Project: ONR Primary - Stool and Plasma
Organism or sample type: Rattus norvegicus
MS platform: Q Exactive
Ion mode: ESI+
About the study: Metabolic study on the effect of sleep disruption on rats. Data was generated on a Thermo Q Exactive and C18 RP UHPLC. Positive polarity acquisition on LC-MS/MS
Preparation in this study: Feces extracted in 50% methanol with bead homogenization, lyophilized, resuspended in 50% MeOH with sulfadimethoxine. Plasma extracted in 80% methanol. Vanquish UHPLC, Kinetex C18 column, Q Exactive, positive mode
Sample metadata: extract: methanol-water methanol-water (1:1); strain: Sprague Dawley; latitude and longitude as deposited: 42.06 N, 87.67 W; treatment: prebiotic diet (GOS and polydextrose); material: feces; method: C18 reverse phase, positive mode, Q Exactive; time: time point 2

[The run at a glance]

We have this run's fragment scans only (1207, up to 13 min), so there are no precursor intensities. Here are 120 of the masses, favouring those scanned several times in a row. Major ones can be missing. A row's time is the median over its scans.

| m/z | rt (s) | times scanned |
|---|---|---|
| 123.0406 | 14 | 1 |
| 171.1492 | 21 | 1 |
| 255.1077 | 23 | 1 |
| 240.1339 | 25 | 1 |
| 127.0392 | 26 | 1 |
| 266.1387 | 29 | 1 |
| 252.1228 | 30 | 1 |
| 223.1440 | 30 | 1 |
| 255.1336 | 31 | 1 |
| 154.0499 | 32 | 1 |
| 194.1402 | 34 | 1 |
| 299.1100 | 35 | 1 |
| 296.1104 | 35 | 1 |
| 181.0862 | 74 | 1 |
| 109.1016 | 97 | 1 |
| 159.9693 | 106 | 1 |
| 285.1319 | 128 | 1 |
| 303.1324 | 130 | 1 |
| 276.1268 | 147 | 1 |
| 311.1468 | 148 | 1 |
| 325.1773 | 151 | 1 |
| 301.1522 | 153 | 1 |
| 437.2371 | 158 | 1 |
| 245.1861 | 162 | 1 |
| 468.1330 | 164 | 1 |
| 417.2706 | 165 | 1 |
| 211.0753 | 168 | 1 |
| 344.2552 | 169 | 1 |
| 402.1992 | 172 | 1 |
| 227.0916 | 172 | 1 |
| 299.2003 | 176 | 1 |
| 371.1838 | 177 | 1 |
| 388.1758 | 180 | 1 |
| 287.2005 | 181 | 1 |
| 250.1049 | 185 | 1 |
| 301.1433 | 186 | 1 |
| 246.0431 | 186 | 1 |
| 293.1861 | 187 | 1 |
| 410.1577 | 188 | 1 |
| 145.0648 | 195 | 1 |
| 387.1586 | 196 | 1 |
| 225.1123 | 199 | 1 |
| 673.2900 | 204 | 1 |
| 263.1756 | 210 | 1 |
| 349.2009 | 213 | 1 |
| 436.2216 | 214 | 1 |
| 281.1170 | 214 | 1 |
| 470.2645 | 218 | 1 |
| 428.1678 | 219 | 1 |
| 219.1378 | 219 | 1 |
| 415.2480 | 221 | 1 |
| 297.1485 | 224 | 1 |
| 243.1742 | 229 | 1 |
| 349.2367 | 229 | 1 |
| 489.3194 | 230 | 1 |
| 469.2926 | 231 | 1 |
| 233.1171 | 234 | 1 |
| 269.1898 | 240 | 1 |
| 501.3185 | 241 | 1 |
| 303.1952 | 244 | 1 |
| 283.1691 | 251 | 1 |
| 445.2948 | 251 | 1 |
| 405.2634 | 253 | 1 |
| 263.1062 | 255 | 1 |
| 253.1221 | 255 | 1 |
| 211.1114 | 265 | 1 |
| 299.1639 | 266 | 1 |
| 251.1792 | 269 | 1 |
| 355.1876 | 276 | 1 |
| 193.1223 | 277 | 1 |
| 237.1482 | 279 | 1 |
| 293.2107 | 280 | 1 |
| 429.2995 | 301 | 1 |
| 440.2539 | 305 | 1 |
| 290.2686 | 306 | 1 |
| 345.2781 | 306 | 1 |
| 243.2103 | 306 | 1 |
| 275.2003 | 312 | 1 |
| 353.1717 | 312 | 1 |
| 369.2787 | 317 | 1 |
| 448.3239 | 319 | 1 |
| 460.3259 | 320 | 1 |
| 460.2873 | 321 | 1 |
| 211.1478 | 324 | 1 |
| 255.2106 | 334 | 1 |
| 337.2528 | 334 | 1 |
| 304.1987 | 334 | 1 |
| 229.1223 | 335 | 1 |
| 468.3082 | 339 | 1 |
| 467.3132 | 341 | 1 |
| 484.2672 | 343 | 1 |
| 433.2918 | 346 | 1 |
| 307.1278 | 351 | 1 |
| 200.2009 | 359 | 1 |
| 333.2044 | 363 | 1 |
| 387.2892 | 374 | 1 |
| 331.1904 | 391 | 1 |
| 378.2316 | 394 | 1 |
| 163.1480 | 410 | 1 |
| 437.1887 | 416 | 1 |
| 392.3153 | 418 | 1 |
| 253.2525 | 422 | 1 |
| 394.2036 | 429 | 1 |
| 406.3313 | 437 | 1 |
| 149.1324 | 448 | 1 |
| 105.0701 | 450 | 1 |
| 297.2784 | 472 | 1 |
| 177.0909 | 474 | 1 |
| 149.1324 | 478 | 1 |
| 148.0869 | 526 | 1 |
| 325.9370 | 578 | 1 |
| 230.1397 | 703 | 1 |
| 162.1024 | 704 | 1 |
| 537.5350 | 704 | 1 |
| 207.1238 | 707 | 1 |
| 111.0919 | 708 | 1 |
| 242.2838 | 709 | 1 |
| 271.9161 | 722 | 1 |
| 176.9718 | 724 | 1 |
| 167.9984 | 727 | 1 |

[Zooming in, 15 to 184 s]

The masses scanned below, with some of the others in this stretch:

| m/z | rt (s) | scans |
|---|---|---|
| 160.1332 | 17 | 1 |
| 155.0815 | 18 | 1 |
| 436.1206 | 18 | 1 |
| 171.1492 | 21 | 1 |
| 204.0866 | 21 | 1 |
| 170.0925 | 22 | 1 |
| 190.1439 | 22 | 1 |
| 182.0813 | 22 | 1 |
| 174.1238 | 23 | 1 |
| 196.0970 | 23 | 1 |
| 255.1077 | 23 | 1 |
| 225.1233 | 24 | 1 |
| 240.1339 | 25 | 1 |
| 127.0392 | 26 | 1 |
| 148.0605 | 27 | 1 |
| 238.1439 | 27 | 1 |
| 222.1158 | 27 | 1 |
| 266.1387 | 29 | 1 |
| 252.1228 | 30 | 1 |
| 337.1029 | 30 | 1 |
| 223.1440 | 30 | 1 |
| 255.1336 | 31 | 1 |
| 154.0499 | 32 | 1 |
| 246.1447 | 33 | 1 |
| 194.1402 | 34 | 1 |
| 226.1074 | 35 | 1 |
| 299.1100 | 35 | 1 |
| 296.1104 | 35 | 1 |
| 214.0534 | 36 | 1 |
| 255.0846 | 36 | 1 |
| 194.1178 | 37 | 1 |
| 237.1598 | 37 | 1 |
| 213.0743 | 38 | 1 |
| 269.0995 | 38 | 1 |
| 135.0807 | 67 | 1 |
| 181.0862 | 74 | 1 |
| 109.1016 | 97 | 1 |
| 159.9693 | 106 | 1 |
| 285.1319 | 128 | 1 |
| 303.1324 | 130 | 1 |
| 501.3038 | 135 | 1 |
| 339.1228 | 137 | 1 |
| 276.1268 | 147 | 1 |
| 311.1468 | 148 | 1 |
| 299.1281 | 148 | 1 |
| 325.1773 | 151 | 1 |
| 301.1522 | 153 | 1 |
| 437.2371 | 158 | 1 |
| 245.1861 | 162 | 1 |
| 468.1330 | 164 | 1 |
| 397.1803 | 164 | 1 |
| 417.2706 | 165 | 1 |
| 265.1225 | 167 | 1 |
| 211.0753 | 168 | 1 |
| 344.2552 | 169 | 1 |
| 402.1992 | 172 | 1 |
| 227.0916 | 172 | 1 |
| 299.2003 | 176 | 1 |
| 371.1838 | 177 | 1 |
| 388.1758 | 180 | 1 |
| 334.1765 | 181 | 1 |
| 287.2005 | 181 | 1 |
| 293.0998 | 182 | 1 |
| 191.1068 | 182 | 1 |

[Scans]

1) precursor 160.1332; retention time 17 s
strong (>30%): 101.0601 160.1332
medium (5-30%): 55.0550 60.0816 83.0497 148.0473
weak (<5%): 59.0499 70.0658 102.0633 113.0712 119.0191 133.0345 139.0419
Composition C8H18NO2+; not identified further.
Peaks:
55.0550 C4H7+
60.0816 C3H10N+
70.0658 C4H8N+ (C4H10O2 lost)
83.0497 C5H7O+
101.0601 C5H9O2+ (C3H9N lost)
160.1332 C8H18NO2+ precursor

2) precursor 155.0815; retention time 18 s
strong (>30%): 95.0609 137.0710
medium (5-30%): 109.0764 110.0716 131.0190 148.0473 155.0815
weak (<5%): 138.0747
Ion C7H11N2O2+, likely [M+H]+ of C7H10N2O2; structure open.
Chance of each structure for C7H10N2O2 [M+H]+:
3-(1-methylimidazol-4-yl)propanoic acid, Cn1cnc(CCC(=O)O)c1 (0.10)
not listed (0.90)
Peaks:
95.0609 C5H7N2+ (C2H4O2 lost)
109.0764 C6H9N2+ (CH2O2 lost)
137.0710 C7H9N2O+ (H2O lost)
155.0815 C7H11N2O2+ precursor

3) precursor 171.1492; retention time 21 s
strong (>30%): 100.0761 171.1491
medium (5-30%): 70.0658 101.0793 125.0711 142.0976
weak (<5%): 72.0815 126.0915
Composition C9H19N2O+; not identified further.
Peaks:
70.0658 C4H8N+
72.0815 C4H10N+ (C5H9NO lost)
100.0761 C5H10NO+ (C4H9N lost)
171.1491 C9H19N2O+ precursor

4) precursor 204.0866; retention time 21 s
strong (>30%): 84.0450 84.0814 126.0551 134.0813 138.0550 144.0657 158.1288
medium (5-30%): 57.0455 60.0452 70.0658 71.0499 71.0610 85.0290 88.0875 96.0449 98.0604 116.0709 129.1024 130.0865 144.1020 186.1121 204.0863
Composition C8H14NO5+; not identified further.
Peaks:
60.0452 C2H6NO+
70.0658 C4H8N+
71.0499 C4H7O+
84.0450 C4H6NO+
84.0814 C5H10N+
85.0290 C4H5O2+
96.0449 C5H6NO+
98.0604 C5H8NO+
116.0709 C5H10NO2+ (C3H4O3 lost)
126.0551 C6H8NO2+ (C2H6O3 lost)
130.0865 C6H12NO2+ (C2H2O3 lost)
134.0813 C5H12NO3+ (C3H2O2 lost)
138.0550 C7H8NO2+
144.0657 C6H10NO3+ (C2H4O2 lost)
204.0863 C8H14NO5+ precursor

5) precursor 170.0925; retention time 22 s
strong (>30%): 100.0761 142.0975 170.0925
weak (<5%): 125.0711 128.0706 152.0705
Composition C7H12N3O2+; not identified further. Possibly formed in the source.
Peaks:
100.0761 C5H10NO+ (C2H2N2O lost)
142.0975 C6H12N3O+ (CO lost)
170.0925 C7H12N3O2+ precursor

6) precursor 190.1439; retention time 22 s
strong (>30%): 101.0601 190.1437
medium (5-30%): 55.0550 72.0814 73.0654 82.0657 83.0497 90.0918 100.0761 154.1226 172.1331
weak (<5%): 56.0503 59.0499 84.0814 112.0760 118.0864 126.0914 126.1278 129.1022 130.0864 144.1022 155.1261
Ion C9H20NO3+, likely [M+H]+ of C9H19NO3; structure open.
Chance of each structure for C9H19NO3 [M+H]+:
CC(O)C(C)NCCCCC(=O)O (in silico) (0.08)
5-(4-hydroxybutylamino)pentanoic acid, O=C(O)CCCCNCCCCO (0.07)
not listed (0.85)
Peaks:
55.0550 C4H7+
56.0503 C3H6N+
59.0499 C3H7O+
72.0814 C4H10N+
73.0654 C4H9O+
82.0657 C5H8N+
83.0497 C5H7O+
84.0814 C5H10N+
90.0918 C4H12NO+
100.0761 C5H10NO+ (C4H10O2 lost)
101.0601 C5H9O2+ (C4H11NO lost)
112.0760 C6H10NO+
118.0864 C5H12NO2+ (C4H8O lost)
126.0914 C7H12NO+
126.1278 C8H16N+ (CH2O2 + H2O lost)
130.0864 C6H12NO2+ (C3H8O lost)
144.1022 C7H14NO2+ (C2H6O lost)
154.1226 C9H16NO+ (2 H2O lost)
172.1331 C9H18NO2+ (H2O lost)
190.1437 C9H20NO3+ precursor

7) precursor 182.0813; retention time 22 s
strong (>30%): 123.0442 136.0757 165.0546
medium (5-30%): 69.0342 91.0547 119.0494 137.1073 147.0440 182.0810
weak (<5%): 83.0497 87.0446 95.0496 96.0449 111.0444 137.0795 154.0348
[M+H]+, C9H11NO3, NC(Cc1ccc(O)cc1)C(=O)O, Tyrosine [level 2] A positional isomer or stereoisomer could give the same spectrum. Class: Carboxylic acids and derivatives.
Peaks:
91.0547 C7H7+ (C2H5NO3 lost)
95.0496 C6H7O+ (C3H5NO2 lost)
119.0494 C8H7O+ (CH5NO2 lost)
123.0442 C7H7O2+ (C2H5NO lost)
136.0757 C8H10NO+ (CH2O2 lost)
147.0440 C9H7O2+ (H2O + NH3 lost)
165.0546 C9H9O3+ (NH3 lost)
182.0810 C9H12NO3+ precursor

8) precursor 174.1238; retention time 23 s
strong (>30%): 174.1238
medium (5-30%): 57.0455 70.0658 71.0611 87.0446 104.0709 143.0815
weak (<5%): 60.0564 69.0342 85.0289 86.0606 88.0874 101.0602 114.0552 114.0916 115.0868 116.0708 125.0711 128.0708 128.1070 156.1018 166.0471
Ion C7H16N3O2+, likely [M+H]+ of C7H15N3O2; structure open. Likely class: Carboxylic acids and derivatives.
Chance of each structure for C7H15N3O2 [M+H]+:
CN=C(NC)NCCCC(=O)O (in silico) (0.21)
not listed (0.79)
Peaks:
57.0455 C2H5N2+
69.0342 C4H5O+
70.0658 C4H8N+
71.0611 C3H7N2+
86.0606 C4H8NO+ (C3H8N2O lost)
87.0446 C4H7O2+ (C3H9N3 lost)
88.0874 C3H10N3+ (C4H6O2 lost)
101.0602 C5H9O2+ (C2H7N3 lost)
104.0709 C4H10NO2+ (C3H6N2 lost)
114.0552 C5H8NO2+ (C2H8N2 lost)
114.0916 C6H12NO+ (CH4N2O lost)
115.0868 C5H11N2O+ (C2H5NO lost)
116.0708 C5H10NO2+ (C2H6N2 lost)
125.0711 C6H9N2O+
128.0708 C6H10NO2+ (CH6N2 lost)
143.0815 C6H11N2O2+ (CH5N lost)
174.1238 C7H16N3O2+ precursor

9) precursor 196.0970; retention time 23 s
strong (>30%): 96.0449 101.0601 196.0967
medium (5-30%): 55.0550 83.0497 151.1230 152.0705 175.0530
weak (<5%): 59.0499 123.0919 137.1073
Composition C10H14NO3+; not identified further.
Chance of each structure for C10H13NO3 [M+H]+:
5-(4-oxo-1-pyridinyl)pentanoic acid, O=C(O)CCCCn1ccc(=O)cc1 (0.14)
O=C([O-])CCCC[n+]1cccc(O)c1 (in silico) (0.03)
not listed (0.83)
Peaks:
55.0550 C4H7+
59.0499 C3H7O+
83.0497 C5H7O+
96.0449 C5H6NO+
101.0601 C5H9O2+ (C5H5NO lost)
152.0705 C8H10NO2+ (C2H4O lost)
196.0967 C10H14NO3+ precursor

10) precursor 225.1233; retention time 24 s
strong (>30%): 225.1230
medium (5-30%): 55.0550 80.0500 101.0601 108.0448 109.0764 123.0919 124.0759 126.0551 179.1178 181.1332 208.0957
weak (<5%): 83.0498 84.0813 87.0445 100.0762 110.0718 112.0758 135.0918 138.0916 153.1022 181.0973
Ion C11H17N2O3+, likely [M+H]+ of C11H16N2O3; structure open.
Peaks:
55.0550 C4H7+
80.0500 C5H6N+
83.0498 C5H7O+
84.0813 C5H10N+
87.0445 C4H7O2+
100.0762 C5H10NO+
101.0601 C5H9O2+
108.0448 C6H6NO+
109.0764 C6H9N2+
112.0758 C6H10NO+
123.0919 C7H11N2+
124.0759 C7H10NO+
126.0551 C6H8NO2+ (C5H9NO lost)
135.0918 C8H11N2+ (C3H6O3 lost)
138.0916 C8H12NO+ (C3H5NO2 lost)
153.1022 C8H13N2O+ (C3H4O2 lost)
179.1178 C10H15N2O+ (CH2O2 lost)
181.0973 C9H13N2O2+ (C2H4O lost)
181.1332 C10H17N2O+ (CO2 lost)
225.1230 C11H17N2O3+ precursor

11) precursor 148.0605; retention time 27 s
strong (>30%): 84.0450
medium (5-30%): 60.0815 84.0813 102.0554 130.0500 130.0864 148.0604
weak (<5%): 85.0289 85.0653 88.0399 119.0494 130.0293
Formula C5H9NO4, ion [M+H]+. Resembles glutamic acid (NC(CCC(=O)O)C(=O)O) but not peak for peak; possibly an isomer. Belongs to Carboxylic acids and derivatives.
Peaks:
84.0450 C4H6NO+ (CH2O2 + H2O lost)
85.0289 C4H5O2+ (CH5NO2 lost)
102.0554 C4H8NO2+ (CH2O2 lost)
130.0500 C5H8NO3+ (H2O lost)
148.0604 C5H10NO4+ precursor

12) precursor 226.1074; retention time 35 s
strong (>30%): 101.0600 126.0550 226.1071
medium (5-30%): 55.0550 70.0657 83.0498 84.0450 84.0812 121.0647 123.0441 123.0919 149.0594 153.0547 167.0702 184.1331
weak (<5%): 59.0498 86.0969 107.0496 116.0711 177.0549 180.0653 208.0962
Ion C11H16NO4+, likely [M+H]+ of C11H15NO4; structure open.
Chance of each structure for C11H15NO4 [M+H]+:
5-(3-hydroxy-2-methyl-4-oxo-1-pyridinyl)pentanoic acid, Cc1c(O)c(=O)ccn1CCCCC(=O)O (0.09)
Cc1cc(O)cc(=O)n1CCCCC(=O)O (in silico) (0.05)
not listed (0.86)
Peaks:
55.0550 C4H7+
59.0498 C3H7O+
70.0657 C4H8N+
83.0498 C5H7O+
84.0450 C4H6NO+
84.0812 C5H10N+
86.0969 C5H12N+
101.0600 C5H9O2+
107.0496 C7H7O+
116.0711 C5H10NO2+
121.0647 C8H9O+
123.0441 C7H7O2+
126.0550 C6H8NO2+
149.0594 C9H9O2+ (C2H7NO2 lost)
153.0547 C8H9O3+ (C3H7NO lost)
167.0702 C9H11O3+ (C2H5NO lost)
177.0549 C10H9O3+
180.0653 C9H10NO3+ (C2H6O lost)
208.0962 C11H14NO3+ (H2O lost)
226.1071 C11H16NO4+ precursor

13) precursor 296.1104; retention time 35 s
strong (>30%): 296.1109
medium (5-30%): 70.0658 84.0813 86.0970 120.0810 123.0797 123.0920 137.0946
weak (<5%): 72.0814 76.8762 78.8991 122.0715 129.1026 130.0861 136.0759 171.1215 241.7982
Tentative composition C12H19NNaO6+. This ion alone may not settle the call.
Peaks:
70.0658 C4H8N+
72.0814 C4H10N+
84.0813 C5H10N+
86.0970 C5H12N+
120.0810 C8H10N+
123.0797 C8H11O+
130.0861 C6H12NO2+
136.0759 C8H10NO+
137.0946 C7H14NaO+
296.1109 C12H19NNaO6+ precursor

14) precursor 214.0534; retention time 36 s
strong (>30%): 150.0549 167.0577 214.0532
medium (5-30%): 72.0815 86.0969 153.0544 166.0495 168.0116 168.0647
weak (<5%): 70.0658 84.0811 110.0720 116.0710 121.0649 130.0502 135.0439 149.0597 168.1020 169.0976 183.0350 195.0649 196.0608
Neutral losses: C2H6O to 168.0116, CH4S to 166.0495. Ranked ion formulas (unconfirmed): C9H12NO3S+ 0.81. If right, neutral C9H11NO3S, [M+H]+. If C9H12NO3S+: fragment formulas: 168.0116 C7H6NO2S+, 166.0495 C8H8NO3+, 153.0544 C8H9O3+, 150.0549 C8H8NO2+, 149.0597 C9H9O2+, 135.0439 C8H7O2+, 130.0502 C5H8NO3+, 121.0649 C8H9O+, 116.0710 C5H10NO2+, 84.0811 C5H10N+, 70.0658 C4H8N+. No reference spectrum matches.

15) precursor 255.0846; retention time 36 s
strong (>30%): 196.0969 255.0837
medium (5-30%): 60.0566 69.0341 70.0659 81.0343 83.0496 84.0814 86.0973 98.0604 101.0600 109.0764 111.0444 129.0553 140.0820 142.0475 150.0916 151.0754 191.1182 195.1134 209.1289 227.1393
By mass alone: 150.0916 C9H12NO+, 140.0820 C6H10N3O+, 129.0553 C6H9O3+, 111.0444 C6H7O2+, 109.0764 C6H9N2+, 101.0600 C5H9O2+, 98.0604 C5H8NO+, 84.0814 C5H10N+, 83.0496 C5H7O+, 69.0341 C4H5O+. Possible markers: 84.0814 (lysine or pipecolate immonium). No formula scored well. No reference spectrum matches.

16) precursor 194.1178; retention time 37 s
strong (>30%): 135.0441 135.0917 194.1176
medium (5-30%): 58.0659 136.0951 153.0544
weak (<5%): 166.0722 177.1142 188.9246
Tentative composition C11H16NO2+.

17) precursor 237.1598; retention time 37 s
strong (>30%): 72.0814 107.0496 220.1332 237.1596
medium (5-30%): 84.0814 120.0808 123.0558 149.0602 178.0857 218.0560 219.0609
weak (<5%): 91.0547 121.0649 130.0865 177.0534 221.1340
Tentatively N-(4-aminobutyl)-3-(4-hydroxyphenyl)propanimidic acid, NCCCCNC(=O)CCc1ccc(O)cc1 (C13H20N2O2, [M+H]+).
Chance of each structure for C13H20N2O2 [M+H]+:
N-(4-aminobutyl)-3-(4-hydroxyphenyl)propanimidic acid, NCCCCNC(=O)CCc1ccc(O)cc1 (0.62)
N-(4-aminobutyl)-3-(2-hydroxyphenyl)propanamide, NCCCCNC(=O)CCc1ccccc1O (0.04)
not listed (0.34)
Peaks:
72.0814 C4H10N+
84.0814 C5H10N+
107.0496 C7H7O+
120.0808 C8H10N+
123.0558 C6H7N2O+
149.0602 C9H9O2+ (C4H12N2 lost)
178.0857 C10H12NO2+ (C3H9N lost)
220.1332 C13H18NO2+ (NH3 lost)
237.1596 C13H21N2O2+ precursor

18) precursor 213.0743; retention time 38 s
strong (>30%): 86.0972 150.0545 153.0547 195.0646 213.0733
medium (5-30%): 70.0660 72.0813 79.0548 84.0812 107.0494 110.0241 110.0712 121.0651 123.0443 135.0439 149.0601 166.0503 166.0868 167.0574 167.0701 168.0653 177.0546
Neutral losses: H2O to 195.0646, 2 H2O to 177.0546, CH2O2 to 167.0701, C2H4O2 to 153.0547. By mass alone: 153.0547 C8H9O3+, 123.0443 C7H7O2+, 121.0651 C8H9O+, 110.0712 C5H8N3+, 107.0494 C7H7O+. No formula scored well. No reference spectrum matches.

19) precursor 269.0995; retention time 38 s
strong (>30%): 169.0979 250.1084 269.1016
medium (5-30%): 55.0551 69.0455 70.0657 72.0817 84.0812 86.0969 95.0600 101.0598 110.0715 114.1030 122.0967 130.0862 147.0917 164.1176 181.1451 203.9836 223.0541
By mass alone: 147.0917 C9H11N2+, 130.0862 C6H12NO2+, 122.0967 C8H12N+, 114.1030 C5H12N3+, 110.0715 C5H8N3+, 101.0598 C5H9O2+, 95.0600 C5H7N2+, 86.0969 C5H12N+, 84.0812 C5H10N+. Possible markers: 110.0715 (histidine immonium), 86.0969 (leucine or isoleucine immonium), 84.0812 (lysine or pipecolate immonium). No formula scored well. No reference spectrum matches.

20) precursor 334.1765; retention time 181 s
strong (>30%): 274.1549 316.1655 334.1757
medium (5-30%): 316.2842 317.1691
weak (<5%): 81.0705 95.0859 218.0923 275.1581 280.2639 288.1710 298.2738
Tentative composition C17H24N3O4+.
Peaks:
81.0705 C6H9+
95.0859 C7H11+
218.0923 C11H12N3O2+
274.1549 C15H20N3O2+ (C2H4O2 lost)
288.1710 C16H22N3O2+ (CH2O2 lost)
316.1655 C17H22N3O3+ (H2O lost)
334.1757 C17H24N3O4+ precursor

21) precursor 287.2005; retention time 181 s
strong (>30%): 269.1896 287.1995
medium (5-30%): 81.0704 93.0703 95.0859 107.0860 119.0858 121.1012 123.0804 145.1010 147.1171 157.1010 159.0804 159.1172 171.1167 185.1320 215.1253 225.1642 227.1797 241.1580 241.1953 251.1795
Neutral losses: H2O to 269.1896, 2 H2O to 251.1795, CH2O2 to 241.1953, C2H4O2 to 227.1797. By mass alone: 171.1167 C13H15+, 159.1172 C12H15+, 157.1010 C12H13+, 147.1171 C11H15+, 145.1010 C11H13+, 123.0804 C8H11O+, 121.1012 C9H13+, 119.0858 C9H11+, 107.0860 C8H11+, 95.0859 C7H11+, 93.0703 C7H9+, 81.0704 C6H9+. No formula scored well. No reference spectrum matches.

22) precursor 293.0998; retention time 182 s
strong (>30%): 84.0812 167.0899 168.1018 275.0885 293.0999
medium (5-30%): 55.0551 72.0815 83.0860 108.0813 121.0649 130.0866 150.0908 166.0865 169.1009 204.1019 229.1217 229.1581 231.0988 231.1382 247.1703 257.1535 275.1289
By mass alone: 169.1009 C13H13+, 130.0866 C6H12NO2+, 121.0649 C8H9O+, 108.0813 C7H10N+, 84.0812 C5H10N+, 83.0860 C6H11+, 72.0815 C4H10N+. Possible markers: 84.0812 (lysine or pipecolate immonium). No formula scored well. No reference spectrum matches.

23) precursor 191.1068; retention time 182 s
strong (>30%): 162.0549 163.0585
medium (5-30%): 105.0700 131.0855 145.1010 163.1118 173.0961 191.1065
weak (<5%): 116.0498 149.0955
Composition C12H15O2+; not identified further. Some main peaks are unassigned, so the spectrum may be mixed.

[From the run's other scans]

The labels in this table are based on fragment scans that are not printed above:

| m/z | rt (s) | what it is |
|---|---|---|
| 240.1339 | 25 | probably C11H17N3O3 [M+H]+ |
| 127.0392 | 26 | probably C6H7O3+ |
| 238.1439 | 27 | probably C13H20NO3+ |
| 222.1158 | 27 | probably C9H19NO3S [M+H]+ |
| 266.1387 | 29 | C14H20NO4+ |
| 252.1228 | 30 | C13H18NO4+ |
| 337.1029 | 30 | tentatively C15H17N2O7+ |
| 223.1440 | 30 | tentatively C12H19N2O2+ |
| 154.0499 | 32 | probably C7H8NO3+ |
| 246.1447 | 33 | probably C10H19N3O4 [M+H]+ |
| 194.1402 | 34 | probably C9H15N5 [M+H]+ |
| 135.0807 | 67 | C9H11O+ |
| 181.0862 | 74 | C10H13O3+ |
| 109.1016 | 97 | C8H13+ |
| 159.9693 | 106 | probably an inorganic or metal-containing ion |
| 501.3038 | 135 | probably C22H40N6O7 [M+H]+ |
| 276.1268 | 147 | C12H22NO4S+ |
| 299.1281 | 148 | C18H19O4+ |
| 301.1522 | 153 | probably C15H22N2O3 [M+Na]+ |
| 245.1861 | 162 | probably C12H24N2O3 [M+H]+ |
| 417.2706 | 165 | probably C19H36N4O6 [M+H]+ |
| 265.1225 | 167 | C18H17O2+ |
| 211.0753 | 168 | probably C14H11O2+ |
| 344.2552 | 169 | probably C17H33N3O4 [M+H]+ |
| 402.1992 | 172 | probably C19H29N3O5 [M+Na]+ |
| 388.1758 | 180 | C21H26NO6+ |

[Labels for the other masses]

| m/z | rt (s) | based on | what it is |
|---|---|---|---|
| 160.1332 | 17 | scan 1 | C8H18NO2+ |
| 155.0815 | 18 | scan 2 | probably C7H10N2O2 [M+H]+ |
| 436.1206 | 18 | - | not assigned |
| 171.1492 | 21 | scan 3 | C9H19N2O+ |
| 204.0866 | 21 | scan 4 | C8H14NO5+ |
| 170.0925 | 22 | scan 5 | C7H12N3O2+ |
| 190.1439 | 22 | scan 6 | probably C9H19NO3 [M+H]+ |
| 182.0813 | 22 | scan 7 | putatively Tyrosine, C9H11NO3 [M+H]+ |
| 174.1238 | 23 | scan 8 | probably C7H15N3O2 [M+H]+ |
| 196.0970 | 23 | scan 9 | C10H14NO3+ |
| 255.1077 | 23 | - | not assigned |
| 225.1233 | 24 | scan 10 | probably C11H16N2O3 [M+H]+ |
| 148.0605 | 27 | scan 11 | tentatively glutamic acid or an isomer, C5H9NO4 [M+H]+ |
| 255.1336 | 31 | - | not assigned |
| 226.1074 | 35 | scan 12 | probably C11H15NO4 [M+H]+ |
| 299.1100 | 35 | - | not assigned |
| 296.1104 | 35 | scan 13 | tentatively C12H19NNaO6+ |
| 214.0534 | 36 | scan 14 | not assigned |
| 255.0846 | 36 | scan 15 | not assigned |
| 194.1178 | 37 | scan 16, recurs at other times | tentatively C11H16NO2+ (perhaps background, or a peak's tail) |
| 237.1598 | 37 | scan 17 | tentatively N-(4-aminobutyl)-3-(4-hydroxyphenyl)propanimidic acid, C13H20N2O2 [M+H]+ |
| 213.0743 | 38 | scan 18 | not assigned |
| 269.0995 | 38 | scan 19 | not assigned |
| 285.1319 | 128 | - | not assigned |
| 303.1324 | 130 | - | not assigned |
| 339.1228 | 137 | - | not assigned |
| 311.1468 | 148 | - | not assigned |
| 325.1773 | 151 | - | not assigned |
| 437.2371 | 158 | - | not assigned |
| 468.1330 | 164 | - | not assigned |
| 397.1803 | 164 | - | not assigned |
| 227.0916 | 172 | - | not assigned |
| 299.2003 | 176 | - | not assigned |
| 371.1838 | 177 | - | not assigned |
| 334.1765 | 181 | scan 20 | tentatively C17H24N3O4+ |
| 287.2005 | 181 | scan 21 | not assigned |
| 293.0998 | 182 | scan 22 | not assigned |
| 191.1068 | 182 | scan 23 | probably C12H15O2+ (the spectrum may be mixed) |